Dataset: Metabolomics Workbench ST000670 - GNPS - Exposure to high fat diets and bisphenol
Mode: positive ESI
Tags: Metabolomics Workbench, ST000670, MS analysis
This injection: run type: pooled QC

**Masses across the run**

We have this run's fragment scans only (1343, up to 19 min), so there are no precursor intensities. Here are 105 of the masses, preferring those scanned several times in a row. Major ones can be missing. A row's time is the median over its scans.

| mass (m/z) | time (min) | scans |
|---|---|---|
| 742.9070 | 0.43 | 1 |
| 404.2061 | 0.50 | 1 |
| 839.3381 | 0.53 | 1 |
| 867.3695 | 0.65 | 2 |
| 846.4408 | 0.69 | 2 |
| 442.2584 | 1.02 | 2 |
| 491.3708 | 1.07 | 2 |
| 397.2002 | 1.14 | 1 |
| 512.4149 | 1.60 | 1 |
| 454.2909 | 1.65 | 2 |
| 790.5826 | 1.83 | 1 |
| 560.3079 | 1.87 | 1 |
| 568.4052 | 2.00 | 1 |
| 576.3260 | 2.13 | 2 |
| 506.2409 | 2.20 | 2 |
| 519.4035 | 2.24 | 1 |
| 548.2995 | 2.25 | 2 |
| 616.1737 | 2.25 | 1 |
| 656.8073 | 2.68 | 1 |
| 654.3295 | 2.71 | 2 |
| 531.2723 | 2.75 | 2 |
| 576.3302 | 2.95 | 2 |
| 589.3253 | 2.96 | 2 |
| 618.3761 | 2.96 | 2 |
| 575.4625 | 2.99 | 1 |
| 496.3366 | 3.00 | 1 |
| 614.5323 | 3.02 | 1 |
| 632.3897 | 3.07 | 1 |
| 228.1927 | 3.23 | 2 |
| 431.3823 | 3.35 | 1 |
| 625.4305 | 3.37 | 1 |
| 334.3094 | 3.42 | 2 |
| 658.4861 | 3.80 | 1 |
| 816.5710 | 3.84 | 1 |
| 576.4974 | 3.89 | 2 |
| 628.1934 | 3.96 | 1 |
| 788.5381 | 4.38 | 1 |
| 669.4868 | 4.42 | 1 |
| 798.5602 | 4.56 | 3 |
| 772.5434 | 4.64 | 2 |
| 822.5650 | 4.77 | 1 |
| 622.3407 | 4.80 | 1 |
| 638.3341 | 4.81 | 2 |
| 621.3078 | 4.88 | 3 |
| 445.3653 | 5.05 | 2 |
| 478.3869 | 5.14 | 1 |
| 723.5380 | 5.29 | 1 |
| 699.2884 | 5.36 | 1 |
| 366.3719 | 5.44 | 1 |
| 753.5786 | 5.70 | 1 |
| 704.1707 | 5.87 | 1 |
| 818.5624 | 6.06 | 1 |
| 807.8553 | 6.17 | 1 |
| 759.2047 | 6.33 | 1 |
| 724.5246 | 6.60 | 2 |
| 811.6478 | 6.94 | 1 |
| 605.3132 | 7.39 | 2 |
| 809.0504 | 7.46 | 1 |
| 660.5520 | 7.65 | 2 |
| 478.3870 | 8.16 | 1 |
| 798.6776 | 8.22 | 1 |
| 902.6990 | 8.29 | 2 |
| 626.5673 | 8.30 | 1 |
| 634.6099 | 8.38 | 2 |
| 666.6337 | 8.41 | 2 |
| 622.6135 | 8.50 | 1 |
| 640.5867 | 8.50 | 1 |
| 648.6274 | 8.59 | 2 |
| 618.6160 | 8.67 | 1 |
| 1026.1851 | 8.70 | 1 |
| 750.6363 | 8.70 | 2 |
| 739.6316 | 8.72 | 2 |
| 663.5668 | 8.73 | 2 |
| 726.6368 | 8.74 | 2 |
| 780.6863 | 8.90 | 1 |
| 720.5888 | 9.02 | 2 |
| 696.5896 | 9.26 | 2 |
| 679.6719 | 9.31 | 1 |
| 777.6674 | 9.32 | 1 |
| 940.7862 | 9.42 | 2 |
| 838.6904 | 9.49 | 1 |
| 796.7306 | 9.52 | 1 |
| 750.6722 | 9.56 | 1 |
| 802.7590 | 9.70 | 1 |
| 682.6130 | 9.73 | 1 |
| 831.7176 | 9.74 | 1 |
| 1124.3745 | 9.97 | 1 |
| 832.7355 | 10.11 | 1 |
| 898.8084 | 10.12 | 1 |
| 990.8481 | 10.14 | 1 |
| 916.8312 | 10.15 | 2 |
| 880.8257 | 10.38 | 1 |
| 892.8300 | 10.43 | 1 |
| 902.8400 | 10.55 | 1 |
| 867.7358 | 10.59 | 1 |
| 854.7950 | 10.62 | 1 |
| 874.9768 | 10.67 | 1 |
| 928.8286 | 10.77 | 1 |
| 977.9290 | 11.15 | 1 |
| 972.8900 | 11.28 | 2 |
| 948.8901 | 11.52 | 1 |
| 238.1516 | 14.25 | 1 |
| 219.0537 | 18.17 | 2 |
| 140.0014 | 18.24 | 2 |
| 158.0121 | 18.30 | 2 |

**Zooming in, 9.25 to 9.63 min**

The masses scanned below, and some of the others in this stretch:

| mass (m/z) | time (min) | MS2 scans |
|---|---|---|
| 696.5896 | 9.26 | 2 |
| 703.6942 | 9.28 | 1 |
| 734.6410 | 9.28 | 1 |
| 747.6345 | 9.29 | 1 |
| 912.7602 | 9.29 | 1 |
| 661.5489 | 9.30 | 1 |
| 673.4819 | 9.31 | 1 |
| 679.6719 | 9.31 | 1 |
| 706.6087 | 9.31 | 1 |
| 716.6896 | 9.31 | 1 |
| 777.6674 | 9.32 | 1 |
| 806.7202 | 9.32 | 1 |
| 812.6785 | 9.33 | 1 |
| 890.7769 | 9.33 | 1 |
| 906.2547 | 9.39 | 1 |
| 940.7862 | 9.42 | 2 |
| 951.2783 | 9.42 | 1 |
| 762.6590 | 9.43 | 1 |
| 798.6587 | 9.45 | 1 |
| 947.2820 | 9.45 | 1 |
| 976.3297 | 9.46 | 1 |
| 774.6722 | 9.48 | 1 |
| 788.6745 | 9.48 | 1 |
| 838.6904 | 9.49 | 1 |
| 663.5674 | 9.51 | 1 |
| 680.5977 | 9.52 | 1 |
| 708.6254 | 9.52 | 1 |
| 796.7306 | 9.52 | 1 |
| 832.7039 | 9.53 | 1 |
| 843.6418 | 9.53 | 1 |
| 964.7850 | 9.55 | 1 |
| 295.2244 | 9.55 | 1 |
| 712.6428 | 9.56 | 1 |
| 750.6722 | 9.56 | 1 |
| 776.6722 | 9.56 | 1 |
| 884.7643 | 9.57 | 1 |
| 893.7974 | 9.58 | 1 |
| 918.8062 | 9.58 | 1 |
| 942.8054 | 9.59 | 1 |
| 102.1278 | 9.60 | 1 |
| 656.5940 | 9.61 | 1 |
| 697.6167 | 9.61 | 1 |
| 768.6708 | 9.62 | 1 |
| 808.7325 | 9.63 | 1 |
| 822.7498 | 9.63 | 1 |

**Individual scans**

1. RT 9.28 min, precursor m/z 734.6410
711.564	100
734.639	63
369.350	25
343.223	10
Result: Ion formula probably C49H84NO3+. Much of the strong signal is not assigned to this ion.

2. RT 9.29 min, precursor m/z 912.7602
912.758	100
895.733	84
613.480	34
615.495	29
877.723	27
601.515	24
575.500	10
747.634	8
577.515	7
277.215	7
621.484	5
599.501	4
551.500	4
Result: Ion formula probably C57H102NO7+.
Fragment ions:
- 277.215 = C18H29O2+
- 551.500 = C35H67O4+
- 575.500 = C37H67O4+
- 577.515 = C37H69O4+
- 599.501 = C39H67O4+
- 601.515 = C39H69O4+
- 613.480 = C39H65O5+
- 615.495 = C39H67O5+
- 877.723 = C57H97O6+ loss of H2O + NH3
- 895.733 = C57H99O7+ loss of NH3
- 912.758 = C57H102NO7+ (precursor)

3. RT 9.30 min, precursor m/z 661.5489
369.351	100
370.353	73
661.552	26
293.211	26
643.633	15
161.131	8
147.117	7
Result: Candidate ion formulas, none certain: C40H73N2O5+, score 0.34. Fragments with one fitting formula: 147.117 C11H15+.

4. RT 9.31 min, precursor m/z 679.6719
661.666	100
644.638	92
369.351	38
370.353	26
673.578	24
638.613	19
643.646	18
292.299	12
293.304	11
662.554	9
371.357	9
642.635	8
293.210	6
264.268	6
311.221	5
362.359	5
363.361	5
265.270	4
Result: Likely inorganic or metal-containing ion. This scan alone may not settle the call.

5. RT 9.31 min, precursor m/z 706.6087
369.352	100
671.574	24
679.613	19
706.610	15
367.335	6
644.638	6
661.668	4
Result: Lipid CE 20:4;O (C47H76O3, [M+NH4]+); chains and positions are not fixed.
Fragment ions:
- 367.335 = C27H43+
- 369.352 = C27H45+
- 671.574 = C47H75O2+ loss of H2O + NH3
- 706.610 = C47H80NO3+ (precursor)

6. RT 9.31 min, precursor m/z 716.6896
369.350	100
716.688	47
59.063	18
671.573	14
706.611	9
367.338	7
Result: Candidate ion formulas, none certain: C47H90NO3+, score 0.58.

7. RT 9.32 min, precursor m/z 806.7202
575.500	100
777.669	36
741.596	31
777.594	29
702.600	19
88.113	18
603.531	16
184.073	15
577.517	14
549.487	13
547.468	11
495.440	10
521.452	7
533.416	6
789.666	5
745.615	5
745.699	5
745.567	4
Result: Level 4: C50H96NO6+.
Fragment ions:
- 495.440 = C31H59O4+
- 549.487 = C35H65O4+
- 575.500 = C37H67O4+
- 577.517 = C37H69O4+
- 603.531 = C39H71O4+

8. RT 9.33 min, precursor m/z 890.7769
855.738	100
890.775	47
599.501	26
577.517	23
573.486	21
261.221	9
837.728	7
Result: Likely formula C55H100O7 ([M+NH4]+, ion C55H104NO7+).
Fragment ions:
- 261.221 = C18H29O+
- 573.486 = C37H65O4+
- 577.517 = C37H69O4+
- 837.728 = C55H97O5+ loss of 2 H2O + NH3
- 855.738 = C55H99O6+ loss of H2O + NH3
- 890.775 = C55H104NO7+ (precursor)

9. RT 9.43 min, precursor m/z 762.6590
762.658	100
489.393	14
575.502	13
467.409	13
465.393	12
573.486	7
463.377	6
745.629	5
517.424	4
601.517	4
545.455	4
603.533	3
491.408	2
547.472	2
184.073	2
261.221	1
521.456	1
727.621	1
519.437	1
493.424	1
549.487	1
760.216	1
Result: Level 3: TG 44:3 | C47H84O6 | [M+NH4]+.
Fragment ions:
- 261.221 = C18H29O+
- 463.377 = C29H51O4+
- 465.393 = C29H53O4+
- 467.409 = C29H55O4+
- 489.393 = C31H53O4+
- 491.408 = C31H55O4+
- 493.424 = C31H57O4+
- 517.424 = C33H57O4+
- 519.437 = C33H59O4+
- 521.456 = C33H61O4+
- 545.455 = C35H61O4+
- 547.472 = C35H63O4+
- 549.487 = C35H65O4+
- 573.486 = C37H65O4+
- 575.502 = C37H67O4+
- 601.517 = C39H69O4+
- 603.533 = C39H71O4+
- 727.621 = C47H83O5+ loss of H2O + NH3
- 745.629 = C47H85O6+ loss of NH3
- 762.658 = C47H88NO6+ (precursor)

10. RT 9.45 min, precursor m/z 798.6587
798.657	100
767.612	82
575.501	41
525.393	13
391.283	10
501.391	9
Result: Ion formula probably C50H88NO6+. This scan alone may not settle the call.

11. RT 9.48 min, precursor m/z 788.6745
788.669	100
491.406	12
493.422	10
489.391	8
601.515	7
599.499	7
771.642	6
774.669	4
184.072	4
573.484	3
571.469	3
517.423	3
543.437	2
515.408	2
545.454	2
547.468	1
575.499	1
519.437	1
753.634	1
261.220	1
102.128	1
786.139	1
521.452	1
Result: [M+NH4]+ of TG 46:4, C49H86O6 (rule-based lipid annotation).
Fragment ions:
- 102.128 = C6H16N+
- 261.220 = C18H29O+
- 489.391 = C31H53O4+
- 491.406 = C31H55O4+
- 493.422 = C31H57O4+
- 515.408 = C33H55O4+
- 517.423 = C33H57O4+
- 519.437 = C33H59O4+
- 543.437 = C35H59O4+
- 545.454 = C35H61O4+
- 547.468 = C35H63O4+
- 571.469 = C37H63O4+
- 573.484 = C37H65O4+
- 575.499 = C37H67O4+
- 599.499 = C39H67O4+
- 601.515 = C39H69O4+
- 753.634 = C49H85O5+ loss of H2O + NH3
- 788.669 = C49H90NO6+ (precursor)

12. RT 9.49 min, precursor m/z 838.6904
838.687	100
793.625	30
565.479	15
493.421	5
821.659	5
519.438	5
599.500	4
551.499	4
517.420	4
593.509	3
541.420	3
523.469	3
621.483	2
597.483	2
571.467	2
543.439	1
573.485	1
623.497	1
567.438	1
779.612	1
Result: The ion is C53H92NO6+.

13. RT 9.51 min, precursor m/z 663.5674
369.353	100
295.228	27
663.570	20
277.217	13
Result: Likely formula C45H74O3 ([M+H]+, ion C45H75O3+).
Structure candidates for C45H74O3 [M+H]+, most likely first:
- CCCCCc1oc(CCCCCCC(=O)OC2CCC3(C)C(=CCC4C3CCC3(C)C(C(C)CCCC(C)C)CCC43)C2)c(C)c1C: 0.14
- none of these: 0.86
Fragment ions:
- 277.217 = C18H29O2+
- 295.228 = C18H31O3+
- 369.353 = C27H45+
- 663.570 = C45H75O3+ (precursor)

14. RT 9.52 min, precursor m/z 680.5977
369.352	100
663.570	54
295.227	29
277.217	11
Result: Appears at about the same time as scan 13, and the two masses fit one molecule, C45H74O3, as [M+H]+ there and [M+NH4]+ here. That would make the ion C45H78NO3+.
Structure candidates for C45H74O3 [M+NH4]+, most likely first:
- CCCCCc1oc(CCCCCCC(=O)OC2CCC3(C)C(=CCC4C3CCC3(C)C(C(C)CCCC(C)C)CCC43)C2)c(C)c1C: 0.14
- CCCc1oc(CCCCCCCCC(=O)OC2CCC3(C)C(=CCC4C3CCC3(C)C(C(C)CCCC(C)C)CCC43)C2)c(C)c1C: 0.10
- none of these: 0.76
Fragment ions:
- 277.217 = C18H29O2+
- 295.227 = C18H31O3+
- 369.352 = C27H45+
- 663.570 = C45H75O3+ loss of NH3

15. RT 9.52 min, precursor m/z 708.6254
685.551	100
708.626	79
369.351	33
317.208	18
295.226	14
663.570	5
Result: Likely formula C47H78O3 ([M+NH4]+, ion C47H82NO3+).

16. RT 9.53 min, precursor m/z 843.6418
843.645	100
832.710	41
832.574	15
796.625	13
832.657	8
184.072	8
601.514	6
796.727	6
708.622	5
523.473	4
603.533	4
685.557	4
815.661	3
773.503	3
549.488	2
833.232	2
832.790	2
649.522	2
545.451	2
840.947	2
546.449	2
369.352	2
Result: The ion is C53H88NaO6+. Another ion of the same compound would help confirm this.

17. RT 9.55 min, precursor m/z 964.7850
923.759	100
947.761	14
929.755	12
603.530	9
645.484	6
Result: Mass differences fit NH3 to 947.761, H2O + NH3 to 929.755.

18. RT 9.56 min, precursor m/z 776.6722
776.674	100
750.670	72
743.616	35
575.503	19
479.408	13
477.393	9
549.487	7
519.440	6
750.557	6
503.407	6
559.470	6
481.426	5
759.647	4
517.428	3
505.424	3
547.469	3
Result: Likely formula C48H86O6 ([M+NH4]+, ion C48H90NO6+).
Fragment ions:
- 477.393 = C30H53O4+
- 479.408 = C30H55O4+
- 481.426 = C30H57O4+
- 503.407 = C32H55O4+
- 505.424 = C32H57O4+
- 517.428 = C33H57O4+
- 519.440 = C33H59O4+
- 547.469 = C35H63O4+
- 549.487 = C35H65O4+
- 559.470 = C36H63O4+
- 575.503 = C37H67O4+
- 759.647 = C48H87O6+ loss of NH3
- 776.674 = C48H90NO6+ (precursor)

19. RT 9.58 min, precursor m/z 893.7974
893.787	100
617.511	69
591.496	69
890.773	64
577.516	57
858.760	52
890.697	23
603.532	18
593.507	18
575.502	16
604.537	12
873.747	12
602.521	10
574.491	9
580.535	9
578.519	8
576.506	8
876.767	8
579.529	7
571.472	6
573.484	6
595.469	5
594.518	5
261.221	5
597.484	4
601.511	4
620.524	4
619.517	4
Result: Ion formula probably C55H106NO7+. What was isolated is the M+1 isotope of that ion.

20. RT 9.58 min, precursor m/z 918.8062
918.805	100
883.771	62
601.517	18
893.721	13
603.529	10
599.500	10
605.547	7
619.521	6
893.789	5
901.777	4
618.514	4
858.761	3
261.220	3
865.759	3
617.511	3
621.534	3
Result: Ion formula probably C57H108NO7+.
Fragment ions:
- 261.220 = C18H29O+
- 601.517 = C39H69O4+
- 605.547 = C39H73O4+
- 617.511 = C39H69O5+
- 865.759 = C57H101O5+ loss of 2 H2O + NH3
- 883.771 = C57H103O6+ loss of H2O + NH3
- 918.805 = C57H108NO7+ (precursor)

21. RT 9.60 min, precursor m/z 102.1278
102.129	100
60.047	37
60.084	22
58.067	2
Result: Ion formula probably C6H16N+.

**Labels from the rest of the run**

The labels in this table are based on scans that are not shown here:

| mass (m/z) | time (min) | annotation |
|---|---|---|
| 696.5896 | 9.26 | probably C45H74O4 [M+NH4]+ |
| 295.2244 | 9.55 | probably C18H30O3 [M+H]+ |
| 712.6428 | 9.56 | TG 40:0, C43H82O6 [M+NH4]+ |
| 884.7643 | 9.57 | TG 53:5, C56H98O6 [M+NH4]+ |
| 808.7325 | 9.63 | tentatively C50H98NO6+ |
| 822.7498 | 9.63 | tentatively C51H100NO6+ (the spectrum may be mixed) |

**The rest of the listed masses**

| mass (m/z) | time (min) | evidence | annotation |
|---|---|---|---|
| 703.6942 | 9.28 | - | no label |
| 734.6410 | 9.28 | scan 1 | tentatively C49H84NO3+ (the spectrum may be mixed) |
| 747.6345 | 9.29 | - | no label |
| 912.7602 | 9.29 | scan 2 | tentatively C57H102NO7+ |
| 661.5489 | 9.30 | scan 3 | no label |
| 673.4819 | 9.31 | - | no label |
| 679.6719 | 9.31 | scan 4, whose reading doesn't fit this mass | no label |
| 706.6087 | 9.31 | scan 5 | CE 20:4;O, C47H76O3 [M+NH4]+ |
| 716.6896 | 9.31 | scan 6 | no label |
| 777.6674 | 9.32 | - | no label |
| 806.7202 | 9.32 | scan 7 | C50H96NO6+ |
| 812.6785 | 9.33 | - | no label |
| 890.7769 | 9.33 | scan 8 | probably C55H100O7 [M+NH4]+ |
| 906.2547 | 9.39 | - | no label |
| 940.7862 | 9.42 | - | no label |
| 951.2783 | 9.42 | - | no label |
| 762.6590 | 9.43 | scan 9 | TG 44:3, C47H84O6 [M+NH4]+ |
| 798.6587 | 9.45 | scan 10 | tentatively C50H88NO6+ |
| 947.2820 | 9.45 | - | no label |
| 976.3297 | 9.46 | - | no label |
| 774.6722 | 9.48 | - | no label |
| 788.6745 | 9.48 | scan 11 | TG 46:4, C49H86O6 [M+NH4]+ |
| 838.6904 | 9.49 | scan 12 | probably C53H92NO6+ |
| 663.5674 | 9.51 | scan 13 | probably C45H74O3 [M+H]+ |
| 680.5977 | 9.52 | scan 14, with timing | probably [M+NH4]+ of the molecule that gives 663.5674 (C45H74O3) |
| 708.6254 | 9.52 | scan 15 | probably C47H78O3 [M+NH4]+ |
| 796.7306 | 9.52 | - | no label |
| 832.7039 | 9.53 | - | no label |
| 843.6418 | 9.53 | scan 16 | probably C53H88NaO6+ |
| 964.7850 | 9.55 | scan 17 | no label |
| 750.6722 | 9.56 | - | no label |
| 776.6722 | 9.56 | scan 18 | probably C48H86O6 [M+NH4]+ |
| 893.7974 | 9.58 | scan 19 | perhaps an isotope peak of C55H106NO7+ |
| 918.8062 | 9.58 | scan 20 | tentatively C57H108NO7+ |
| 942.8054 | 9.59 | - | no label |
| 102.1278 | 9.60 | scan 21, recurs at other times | tentatively C6H16N+ (perhaps background, or a peak's tail) |
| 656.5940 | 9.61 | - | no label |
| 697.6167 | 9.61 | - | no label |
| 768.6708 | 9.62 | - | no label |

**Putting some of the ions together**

- At 9.51 min, 2 masses probably come from one molecule, C45H74O3: 663.5674 [M+H]+ and 680.5977 [M+NH4]+.